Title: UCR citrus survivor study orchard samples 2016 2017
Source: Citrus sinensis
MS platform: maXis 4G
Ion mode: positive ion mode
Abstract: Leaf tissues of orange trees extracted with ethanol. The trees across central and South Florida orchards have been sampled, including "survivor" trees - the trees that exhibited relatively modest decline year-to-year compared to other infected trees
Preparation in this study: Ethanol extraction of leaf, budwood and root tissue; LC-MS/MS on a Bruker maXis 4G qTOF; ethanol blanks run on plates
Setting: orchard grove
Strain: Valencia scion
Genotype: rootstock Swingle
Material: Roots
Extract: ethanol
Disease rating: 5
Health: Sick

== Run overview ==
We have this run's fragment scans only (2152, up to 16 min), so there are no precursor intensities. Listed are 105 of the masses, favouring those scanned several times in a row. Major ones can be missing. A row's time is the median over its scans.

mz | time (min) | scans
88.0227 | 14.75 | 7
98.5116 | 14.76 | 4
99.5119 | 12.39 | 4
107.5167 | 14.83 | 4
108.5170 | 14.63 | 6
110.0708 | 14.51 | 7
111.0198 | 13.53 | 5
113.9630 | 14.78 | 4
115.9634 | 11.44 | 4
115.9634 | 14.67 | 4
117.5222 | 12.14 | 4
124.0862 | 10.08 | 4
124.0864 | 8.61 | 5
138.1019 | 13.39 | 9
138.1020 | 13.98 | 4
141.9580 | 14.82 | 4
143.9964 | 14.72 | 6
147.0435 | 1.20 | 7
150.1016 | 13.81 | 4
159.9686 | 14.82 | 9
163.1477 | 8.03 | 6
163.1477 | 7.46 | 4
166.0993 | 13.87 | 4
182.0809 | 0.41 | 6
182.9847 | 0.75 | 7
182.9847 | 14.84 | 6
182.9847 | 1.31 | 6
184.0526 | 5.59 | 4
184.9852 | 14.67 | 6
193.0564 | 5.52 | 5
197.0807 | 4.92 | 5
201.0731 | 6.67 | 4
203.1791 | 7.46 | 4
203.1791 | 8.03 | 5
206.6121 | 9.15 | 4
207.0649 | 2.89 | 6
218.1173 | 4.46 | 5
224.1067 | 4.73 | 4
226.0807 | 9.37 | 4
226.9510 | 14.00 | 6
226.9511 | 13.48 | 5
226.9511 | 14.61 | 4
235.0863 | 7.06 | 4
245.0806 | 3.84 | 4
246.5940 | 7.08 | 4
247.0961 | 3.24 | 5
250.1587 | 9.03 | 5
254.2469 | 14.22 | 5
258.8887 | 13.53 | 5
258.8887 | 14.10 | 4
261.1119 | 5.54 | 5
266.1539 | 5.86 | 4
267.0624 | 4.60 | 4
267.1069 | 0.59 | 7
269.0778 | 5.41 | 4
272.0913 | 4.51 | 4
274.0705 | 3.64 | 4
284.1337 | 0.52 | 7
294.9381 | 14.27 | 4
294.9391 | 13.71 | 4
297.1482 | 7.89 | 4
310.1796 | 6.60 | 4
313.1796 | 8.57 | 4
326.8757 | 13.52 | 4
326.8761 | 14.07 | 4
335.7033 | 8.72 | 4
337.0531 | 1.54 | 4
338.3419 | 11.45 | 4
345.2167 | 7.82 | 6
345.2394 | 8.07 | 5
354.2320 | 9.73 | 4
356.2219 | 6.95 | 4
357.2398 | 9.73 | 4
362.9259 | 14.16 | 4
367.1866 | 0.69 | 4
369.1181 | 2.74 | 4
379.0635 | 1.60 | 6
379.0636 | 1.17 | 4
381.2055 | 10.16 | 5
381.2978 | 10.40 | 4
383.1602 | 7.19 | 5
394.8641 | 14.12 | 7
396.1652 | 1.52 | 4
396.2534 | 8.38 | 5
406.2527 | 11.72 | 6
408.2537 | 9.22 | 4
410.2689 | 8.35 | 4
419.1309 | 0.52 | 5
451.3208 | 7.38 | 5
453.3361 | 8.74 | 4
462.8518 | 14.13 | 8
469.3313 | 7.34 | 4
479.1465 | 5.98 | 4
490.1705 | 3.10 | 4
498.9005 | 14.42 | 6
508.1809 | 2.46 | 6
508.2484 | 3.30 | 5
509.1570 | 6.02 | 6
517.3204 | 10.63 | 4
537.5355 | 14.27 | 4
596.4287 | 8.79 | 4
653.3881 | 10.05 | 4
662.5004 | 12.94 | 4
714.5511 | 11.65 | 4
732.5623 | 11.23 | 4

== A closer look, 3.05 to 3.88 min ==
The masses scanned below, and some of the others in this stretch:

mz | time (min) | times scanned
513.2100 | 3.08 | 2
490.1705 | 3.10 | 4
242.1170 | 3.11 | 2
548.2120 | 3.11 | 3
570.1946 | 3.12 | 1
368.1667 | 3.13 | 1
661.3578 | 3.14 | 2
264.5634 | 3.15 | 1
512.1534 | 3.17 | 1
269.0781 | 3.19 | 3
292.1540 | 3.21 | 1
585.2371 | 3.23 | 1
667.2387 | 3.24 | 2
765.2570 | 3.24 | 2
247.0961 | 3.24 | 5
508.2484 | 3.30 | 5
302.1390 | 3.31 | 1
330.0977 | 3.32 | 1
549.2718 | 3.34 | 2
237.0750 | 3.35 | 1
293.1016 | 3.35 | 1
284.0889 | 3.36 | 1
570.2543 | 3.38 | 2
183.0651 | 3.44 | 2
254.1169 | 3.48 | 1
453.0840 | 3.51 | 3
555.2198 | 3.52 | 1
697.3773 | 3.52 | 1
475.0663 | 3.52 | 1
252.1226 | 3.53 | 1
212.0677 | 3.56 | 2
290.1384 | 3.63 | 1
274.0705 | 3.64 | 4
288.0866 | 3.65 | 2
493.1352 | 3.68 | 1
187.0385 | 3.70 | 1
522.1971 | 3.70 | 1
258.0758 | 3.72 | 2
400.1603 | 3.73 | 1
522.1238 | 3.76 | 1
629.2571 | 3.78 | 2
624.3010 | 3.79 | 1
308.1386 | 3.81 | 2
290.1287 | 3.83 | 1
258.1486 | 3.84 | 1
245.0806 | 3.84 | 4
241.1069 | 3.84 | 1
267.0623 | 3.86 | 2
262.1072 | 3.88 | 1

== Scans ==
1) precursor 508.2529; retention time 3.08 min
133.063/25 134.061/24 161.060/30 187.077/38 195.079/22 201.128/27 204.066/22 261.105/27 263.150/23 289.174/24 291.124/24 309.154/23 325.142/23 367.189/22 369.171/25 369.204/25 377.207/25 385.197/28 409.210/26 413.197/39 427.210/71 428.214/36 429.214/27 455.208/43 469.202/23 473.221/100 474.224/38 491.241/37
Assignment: Best ion formula, uncertain: C26H38NO9+.
Peaks: 161.060: C10H9O2+ | 195.079: C14H11O+ | 201.128: C14H17O+ | 204.066: C11H10NO3+ | 263.150: C12H23O6+ | 291.124: C16H19O5+ | 309.154: C13H25O8+ | 367.189: C23H27O4+ | 369.204: C23H29O4+ | 377.207: C25H29O3+ | 385.197: C23H29O5+ | 413.197: C24H29O6+ | 427.210: C25H31O6+ | 455.208: C26H31O7+ loss of 2 H2O + NH3

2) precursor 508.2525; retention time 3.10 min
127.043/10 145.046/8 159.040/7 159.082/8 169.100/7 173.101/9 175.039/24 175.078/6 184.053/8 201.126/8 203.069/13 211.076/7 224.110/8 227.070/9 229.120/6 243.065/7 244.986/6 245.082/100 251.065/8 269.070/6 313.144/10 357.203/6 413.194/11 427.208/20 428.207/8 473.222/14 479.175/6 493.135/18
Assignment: Best ion formula, uncertain: C26H38NO9+. A better scan would help confirm this.
Peaks: 169.100: C13H13+ | 175.039: C10H7O3+ | 201.126: C14H17O+ | 203.069: C12H11O3+ | 211.076: C14H11O2+ | 224.110: C8H18NO6+ | 227.070: C14H11O3+ | 229.120: C15H17O2+ | 243.065: C14H11O4+ | 245.082: C14H13O4+ | 313.144: C19H21O4+ | 357.203: C22H29O4+ | 413.194: C24H29O6+ | 427.208: C25H31O6+ | 428.207: C24H30NO6+

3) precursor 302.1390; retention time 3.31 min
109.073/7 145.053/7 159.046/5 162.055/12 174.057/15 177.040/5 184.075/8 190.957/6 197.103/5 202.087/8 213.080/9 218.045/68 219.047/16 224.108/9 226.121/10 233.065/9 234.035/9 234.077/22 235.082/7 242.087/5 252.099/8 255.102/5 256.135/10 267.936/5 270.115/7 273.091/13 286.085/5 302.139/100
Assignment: Ion formula C17H20NO4+; adduct and structure open.
Peaks: 162.055: C9H8NO2+ | 184.075: C12H10NO+ | 202.087: C12H12NO2+ | 218.045: C11H8NO4+ loss of C6H12 | 224.108: C15H14NO+ loss of C2H6O3 | 226.121: C15H16NO+ loss of C2H4O3 | 234.077: C12H12NO4+ loss of C5H8 | 252.099: C16H14NO2+ | 255.102: C16H15O3+ loss of CH5NO | 302.139: C17H20NO4+ precursor

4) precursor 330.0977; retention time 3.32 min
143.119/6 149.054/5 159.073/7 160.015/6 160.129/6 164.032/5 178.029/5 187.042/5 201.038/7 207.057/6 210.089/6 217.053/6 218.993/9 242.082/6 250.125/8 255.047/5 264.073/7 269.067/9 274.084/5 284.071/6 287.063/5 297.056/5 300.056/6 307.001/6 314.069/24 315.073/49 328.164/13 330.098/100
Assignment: Likely formula C17H15NO6 ([M+H]+, ion C17H16NO6+). Likely class: Quinolines and derivatives. A better scan would help confirm this.
Possible structures for C17H15NO6 [M+H]+ (probability): COc1c2c(cc3c1c(=O)c1ccc(O)c(OC)c1n3C)OCO2 (21%) | other (79%)
Peaks: 201.038: C8H9O6+ | 210.089: C14H12NO+ | 242.082: C14H12NO3+ loss of C3H4O3 | 330.098: C17H16NO6+ precursor

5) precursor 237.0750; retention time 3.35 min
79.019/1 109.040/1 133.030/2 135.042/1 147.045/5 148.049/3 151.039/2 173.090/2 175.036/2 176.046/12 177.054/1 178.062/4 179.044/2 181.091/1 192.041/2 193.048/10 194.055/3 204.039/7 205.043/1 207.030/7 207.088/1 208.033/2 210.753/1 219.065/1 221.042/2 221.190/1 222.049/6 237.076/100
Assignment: Ion formula C12H13O5+; adduct and structure open. A better scan would help confirm this.
Possible structures for C12H12O5 [M+H]+ (probability): 6,7,8-trimethoxychromen-2-one, COc1cc2ccc(=O)oc2c(OC)c1OC (19%) | 5,7,8-Trimethoxycoumarin, COc1cc(OC)c2ccc(=O)oc2c1OC (7%) | 8-hydroxy-5,6-dimethoxy-3-methylisochromen-1-one, COc1cc(O)c2c(=O)oc(C)cc2c1OC (5%) | other (69%)
Peaks: 79.019: C5H3O+ | 151.039: C8H7O3+ loss of C4H6O2 | 177.054: C10H9O3+ loss of C2H4O2 | 193.048: C10H9O4+ loss of C2H4O | 207.030: C10H7O5+ loss of C2H6 | 219.065: C12H11O4+ loss of H2O | 221.042: C11H9O5+ loss of CH4 | 237.076: C12H13O5+ precursor

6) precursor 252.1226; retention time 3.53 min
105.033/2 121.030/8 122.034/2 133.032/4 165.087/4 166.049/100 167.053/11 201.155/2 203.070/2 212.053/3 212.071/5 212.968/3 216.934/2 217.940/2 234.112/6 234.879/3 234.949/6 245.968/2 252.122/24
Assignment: Formula candidates: C13H18NO4+, score 0.59. If right, neutral C13H17NO4, [M+H]+. Assuming C13H18NO4+: fragment formulas: 234.112 C13H16NO3+, 166.049 C8H8NO3+.

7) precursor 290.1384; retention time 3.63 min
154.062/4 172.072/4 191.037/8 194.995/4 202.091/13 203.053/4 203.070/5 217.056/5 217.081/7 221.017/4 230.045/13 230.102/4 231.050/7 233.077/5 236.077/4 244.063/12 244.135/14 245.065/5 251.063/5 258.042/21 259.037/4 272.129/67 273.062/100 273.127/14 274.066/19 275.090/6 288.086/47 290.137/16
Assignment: Likely formula C16H19NO4 ([M+H]+, ion C16H20NO4+). Some main peaks are unassigned, so the spectrum may be mixed.

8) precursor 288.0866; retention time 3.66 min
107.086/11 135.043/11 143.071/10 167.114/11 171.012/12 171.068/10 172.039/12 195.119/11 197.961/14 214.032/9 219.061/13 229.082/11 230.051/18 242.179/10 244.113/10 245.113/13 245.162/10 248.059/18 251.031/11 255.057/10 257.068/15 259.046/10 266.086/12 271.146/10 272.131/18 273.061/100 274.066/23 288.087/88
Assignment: Ion formula C15H14NO5+; adduct and structure open. A better scan would help confirm this.

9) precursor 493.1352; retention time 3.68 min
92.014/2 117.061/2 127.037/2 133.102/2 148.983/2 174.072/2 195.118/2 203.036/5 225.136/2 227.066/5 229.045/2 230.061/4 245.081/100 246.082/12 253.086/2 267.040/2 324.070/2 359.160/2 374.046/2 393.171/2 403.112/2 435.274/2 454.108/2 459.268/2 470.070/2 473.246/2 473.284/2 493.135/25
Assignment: Best ion formula, uncertain: C23H25O12+. A better scan would help confirm this.
Peaks: 245.081: C14H13O4+ | 493.135: C23H25O12+ precursor

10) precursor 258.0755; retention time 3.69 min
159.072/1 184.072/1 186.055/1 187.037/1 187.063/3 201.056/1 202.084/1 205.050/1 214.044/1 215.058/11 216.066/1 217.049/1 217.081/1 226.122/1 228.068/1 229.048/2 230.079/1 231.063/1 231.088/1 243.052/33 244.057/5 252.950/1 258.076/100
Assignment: Likely formula C14H11NO4 ([M+H]+, ion C14H12NO4+).
Peaks: 186.055: C11H8NO2+ loss of C3H4O2 | 229.048: C13H9O4+ loss of CH3N | 258.076: C14H12NO4+ precursor

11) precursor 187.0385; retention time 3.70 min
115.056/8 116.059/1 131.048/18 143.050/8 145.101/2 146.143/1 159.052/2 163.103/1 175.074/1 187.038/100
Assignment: [M+H]+ of C11H6O3; a weak lead is Psoralen, O=c1ccc2cc3ccoc3cc2o1 or something close to it. Likely class: Coumarins and derivatives. A better scan would help confirm this.
Possible structures for C11H6O3 [M+H]+ (probability): Psoralen, O=c1ccc2cc3ccoc3cc2o1 (35%) | angelicin, O=c1ccc2ccc3occc3c2o1 (9%) | furo[2,3-h]isochromen-6-one, O=c1cc2ccocc-2c2ccoc12 (7%) | furo[2,3-g]chromen-6-one, O=c1ccc2cc3occc3cc2o1 (7%) | Bakuchicin, O=c1ccc2c(ccc3ccoc32)o1 (5%) | other (37%)
Peaks: 131.048: C9H7O+ loss of C2O2 | 143.050: C10H7O+ loss of CO2 | 187.038: C11H7O3+ precursor

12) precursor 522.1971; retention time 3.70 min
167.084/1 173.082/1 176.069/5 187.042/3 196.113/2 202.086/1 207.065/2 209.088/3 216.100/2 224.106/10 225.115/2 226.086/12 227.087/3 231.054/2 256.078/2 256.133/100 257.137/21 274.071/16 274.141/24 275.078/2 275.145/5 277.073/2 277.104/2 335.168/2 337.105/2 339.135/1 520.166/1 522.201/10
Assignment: Best ion formula, uncertain: C25H32NO11+.
Peaks: 176.069: C10H10NO2+ | 224.106: C15H14NO+ | 226.086: C14H12NO2+ | 256.133: C16H18NO2+ | 274.071: C14H12NO5+ | 274.141: C16H20NO3+ | 522.201: C25H32NO11+ precursor

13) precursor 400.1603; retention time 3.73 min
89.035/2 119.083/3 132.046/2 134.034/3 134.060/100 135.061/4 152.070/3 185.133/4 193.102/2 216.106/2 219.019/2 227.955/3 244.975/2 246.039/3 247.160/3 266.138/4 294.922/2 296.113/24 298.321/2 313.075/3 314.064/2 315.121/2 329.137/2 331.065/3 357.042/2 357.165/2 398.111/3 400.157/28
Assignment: Best ion formula, uncertain: C18H26NO9+.
Possible structures for C18H25NO9 [M+H]+ (probability): CNc1ccccc1C(=O)OCC1OC(OC(C)(C)C(=O)O)C(O)C(O)C1O (in silico) (11%) | other (89%)
Peaks: 134.060: C8H8NO+ | 296.113: C14H18NO6+ | 400.157: C18H26NO9+ precursor

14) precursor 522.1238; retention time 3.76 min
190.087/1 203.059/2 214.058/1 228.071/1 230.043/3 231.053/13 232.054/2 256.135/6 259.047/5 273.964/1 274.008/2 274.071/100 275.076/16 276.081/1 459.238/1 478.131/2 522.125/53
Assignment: Formula candidates: C15H30N3O13P2+, score 0.14.

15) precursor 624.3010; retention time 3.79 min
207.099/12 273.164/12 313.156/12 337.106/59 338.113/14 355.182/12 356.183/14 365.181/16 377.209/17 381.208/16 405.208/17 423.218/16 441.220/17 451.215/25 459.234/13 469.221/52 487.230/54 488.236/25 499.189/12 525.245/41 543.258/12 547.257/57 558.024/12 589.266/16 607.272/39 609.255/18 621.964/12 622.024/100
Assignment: Best ion formula, uncertain: C31H46NO12+.
Peaks: 207.099: C12H15O3+ | 273.164: C21H21+ | 313.156: C23H21O+ | 337.106: C20H17O5+ | 356.183: C21H26NO4+ | 365.181: C16H29O9+ | 405.208: C19H33O9+ | 423.218: C19H35O10+ | 451.215: C20H35O11+ | 459.234: C26H35O7+ | 487.230: C27H35O8+ | 525.245: C30H37O8+ | 543.258: C30H39O9+ | 547.257: C29H39O10+ loss of C2H7NO2 | 589.266: C31H41O11+ loss of H2O + NH3 | 607.272: C31H43O12+ loss of NH3

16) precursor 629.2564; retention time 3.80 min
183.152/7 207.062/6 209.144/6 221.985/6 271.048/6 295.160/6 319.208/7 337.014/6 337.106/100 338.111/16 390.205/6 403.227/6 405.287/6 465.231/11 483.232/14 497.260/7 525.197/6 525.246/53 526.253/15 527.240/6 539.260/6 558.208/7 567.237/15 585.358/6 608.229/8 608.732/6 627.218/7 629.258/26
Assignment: Best ion formula, uncertain: C31H42NaO12+. A better scan would help confirm this.
Peaks: 207.062: C9H12NaO4+ | 319.208: C16H31O6+ | 629.258: C31H42NaO12+ precursor

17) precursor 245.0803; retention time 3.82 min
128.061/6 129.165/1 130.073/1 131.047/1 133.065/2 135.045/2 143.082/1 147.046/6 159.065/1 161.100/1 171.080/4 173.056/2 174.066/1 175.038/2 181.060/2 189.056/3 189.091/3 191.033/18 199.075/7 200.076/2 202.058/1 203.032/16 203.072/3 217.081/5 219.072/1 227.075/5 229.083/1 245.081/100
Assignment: Likely formula C14H12O4 ([M+H]+, ion C14H13O4+).
Peaks: 133.065: C9H9O+ | 171.080: C12H11O+ loss of C2H2O3 | 175.038: C10H7O3+ loss of C4H6O | 189.091: C12H13O2+ loss of C2O2 | 191.033: C10H7O4+ loss of C4H6 | 199.075: C13H11O2+ loss of CH2O2 | 203.032: C11H7O4+ loss of C3H6 | 245.081: C14H13O4+ precursor

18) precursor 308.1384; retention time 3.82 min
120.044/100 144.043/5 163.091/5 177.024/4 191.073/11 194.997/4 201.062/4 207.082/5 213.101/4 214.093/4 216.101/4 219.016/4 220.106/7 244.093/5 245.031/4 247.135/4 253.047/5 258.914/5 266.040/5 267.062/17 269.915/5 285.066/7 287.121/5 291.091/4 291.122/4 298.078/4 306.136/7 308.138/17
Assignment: Likely formula C18H17N3O2 ([M+H]+, ion C18H18N3O2+). A better scan would help confirm this.
Peaks: 120.044: C7H6NO+ | 144.043: C9H6NO+ | 213.101: C13H13N2O+ loss of C5H5NO | 216.101: C13H14NO2+ loss of C5H4N2 | 220.106: C11H14N3O2+ loss of C7H4 | 308.138: C18H18N3O2+ precursor

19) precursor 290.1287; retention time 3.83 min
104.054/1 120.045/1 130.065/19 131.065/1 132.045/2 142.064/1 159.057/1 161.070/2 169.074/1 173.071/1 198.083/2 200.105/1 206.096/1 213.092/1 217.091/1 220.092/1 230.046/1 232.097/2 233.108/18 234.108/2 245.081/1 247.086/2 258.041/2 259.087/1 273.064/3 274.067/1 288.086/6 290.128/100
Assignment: Likely formula C18H15N3O ([M+H]+, ion C18H16N3O+).
Peaks: 130.065: C9H8N+ | 132.045: C8H6NO+ | 142.064: C10H8N+ | 161.070: C9H9N2O+ | 173.071: C10H9N2O+ | 233.108: C16H13N2+ loss of C2H3NO | 247.086: C16H11N2O+ loss of C2H5N | 290.128: C18H16N3O+ precursor

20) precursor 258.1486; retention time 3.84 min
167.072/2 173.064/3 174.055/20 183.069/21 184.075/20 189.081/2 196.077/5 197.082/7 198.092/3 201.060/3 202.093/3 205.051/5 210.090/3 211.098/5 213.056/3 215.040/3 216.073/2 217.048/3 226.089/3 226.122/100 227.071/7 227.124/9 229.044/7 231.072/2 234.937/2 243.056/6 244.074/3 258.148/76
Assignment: Likely formula C16H19NO2 ([M+H]+, ion C16H20NO2+).
Peaks: 174.055: C10H8NO2+ loss of C6H12 | 184.075: C12H10NO+ loss of C4H10O | 196.077: C13H10NO+ | 226.122: C15H16NO+ loss of CH4O | 258.148: C16H20NO2+ precursor

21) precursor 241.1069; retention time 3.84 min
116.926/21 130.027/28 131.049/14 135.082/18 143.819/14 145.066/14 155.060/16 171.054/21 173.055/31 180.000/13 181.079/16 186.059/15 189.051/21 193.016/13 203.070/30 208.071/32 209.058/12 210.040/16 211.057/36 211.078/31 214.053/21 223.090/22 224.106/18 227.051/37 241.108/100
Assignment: Ion formula C12H17O5+; adduct and structure open. A better scan would help confirm this. Some main peaks are unassigned, so the spectrum may be mixed.

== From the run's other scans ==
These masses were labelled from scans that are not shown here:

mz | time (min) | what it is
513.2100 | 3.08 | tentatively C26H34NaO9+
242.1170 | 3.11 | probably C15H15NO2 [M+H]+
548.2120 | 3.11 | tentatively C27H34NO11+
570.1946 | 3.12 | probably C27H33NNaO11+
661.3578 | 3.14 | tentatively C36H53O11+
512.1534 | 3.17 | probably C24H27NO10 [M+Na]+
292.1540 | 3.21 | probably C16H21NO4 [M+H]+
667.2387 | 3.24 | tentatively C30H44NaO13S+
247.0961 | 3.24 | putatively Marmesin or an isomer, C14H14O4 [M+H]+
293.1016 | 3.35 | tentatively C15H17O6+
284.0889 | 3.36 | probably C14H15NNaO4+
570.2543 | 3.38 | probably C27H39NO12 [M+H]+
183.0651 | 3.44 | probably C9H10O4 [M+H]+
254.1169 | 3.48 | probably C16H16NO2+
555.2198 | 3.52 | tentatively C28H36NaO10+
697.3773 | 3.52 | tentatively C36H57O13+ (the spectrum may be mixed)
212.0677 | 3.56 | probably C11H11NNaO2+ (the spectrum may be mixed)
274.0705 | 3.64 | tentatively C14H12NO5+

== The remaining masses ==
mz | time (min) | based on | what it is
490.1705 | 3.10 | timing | probably [M+H]+ of the molecule that gives 512.1534 (C24H27NO10)
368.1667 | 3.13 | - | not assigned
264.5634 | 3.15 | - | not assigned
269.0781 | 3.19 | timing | probably [M+Na]+ of the molecule that gives 247.0961 (putatively Marmesin or an isomer)
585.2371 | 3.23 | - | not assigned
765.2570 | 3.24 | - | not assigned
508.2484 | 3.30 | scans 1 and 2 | tentatively C26H38NO9+
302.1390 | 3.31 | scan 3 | C17H20NO4+
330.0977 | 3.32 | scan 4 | probably C17H15NO6 [M+H]+
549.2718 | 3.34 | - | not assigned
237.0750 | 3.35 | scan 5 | probably C12H13O5+
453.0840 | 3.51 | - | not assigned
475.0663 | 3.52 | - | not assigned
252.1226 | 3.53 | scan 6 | not assigned
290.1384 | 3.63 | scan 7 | probably C16H19NO4 [M+H]+ (the spectrum may be mixed)
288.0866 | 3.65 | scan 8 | probably C15H14NO5+
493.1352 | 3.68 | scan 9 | tentatively C23H25O12+
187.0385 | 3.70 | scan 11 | tentatively Psoralen or an isomer, C11H6O3 [M+H]+
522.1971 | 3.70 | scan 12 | tentatively C25H32NO11+
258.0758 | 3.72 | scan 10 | probably C14H11NO4 [M+H]+
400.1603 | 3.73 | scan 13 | tentatively C18H26NO9+
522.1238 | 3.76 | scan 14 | not assigned
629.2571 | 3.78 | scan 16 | tentatively C31H42NaO12+
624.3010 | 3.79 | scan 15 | tentatively C31H46NO12+
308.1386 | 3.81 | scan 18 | probably C18H17N3O2 [M+H]+
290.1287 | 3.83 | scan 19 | probably C18H15N3O [M+H]+
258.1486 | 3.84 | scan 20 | probably C16H19NO2 [M+H]+
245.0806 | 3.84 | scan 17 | probably C14H12O4 [M+H]+
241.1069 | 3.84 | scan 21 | probably C12H17O5+ (the spectrum may be mixed)
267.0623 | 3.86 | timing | probably [M+Na]+ of the molecule that gives 245.0806 (C14H12O4)
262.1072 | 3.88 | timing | probably [M+NH4]+ of the molecule that gives 245.0806 (C14H12O4)

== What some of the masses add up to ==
- At 3.17 min, 2 masses probably come from one molecule, C24H27NO10: 512.1534 [M+Na]+ and 490.1705 [M+H]+.
- At 3.24 min, 2 masses probably come from one molecule, putatively Marmesin or an isomer (C14H14O4): 247.0961 [M+H]+ and 269.0781 [M+Na]+.
- At 3.84 min, 3 masses probably come from one molecule, C14H12O4: 245.0806 [M+H]+, 267.0623 [M+Na]+ and 262.1072 [M+NH4]+.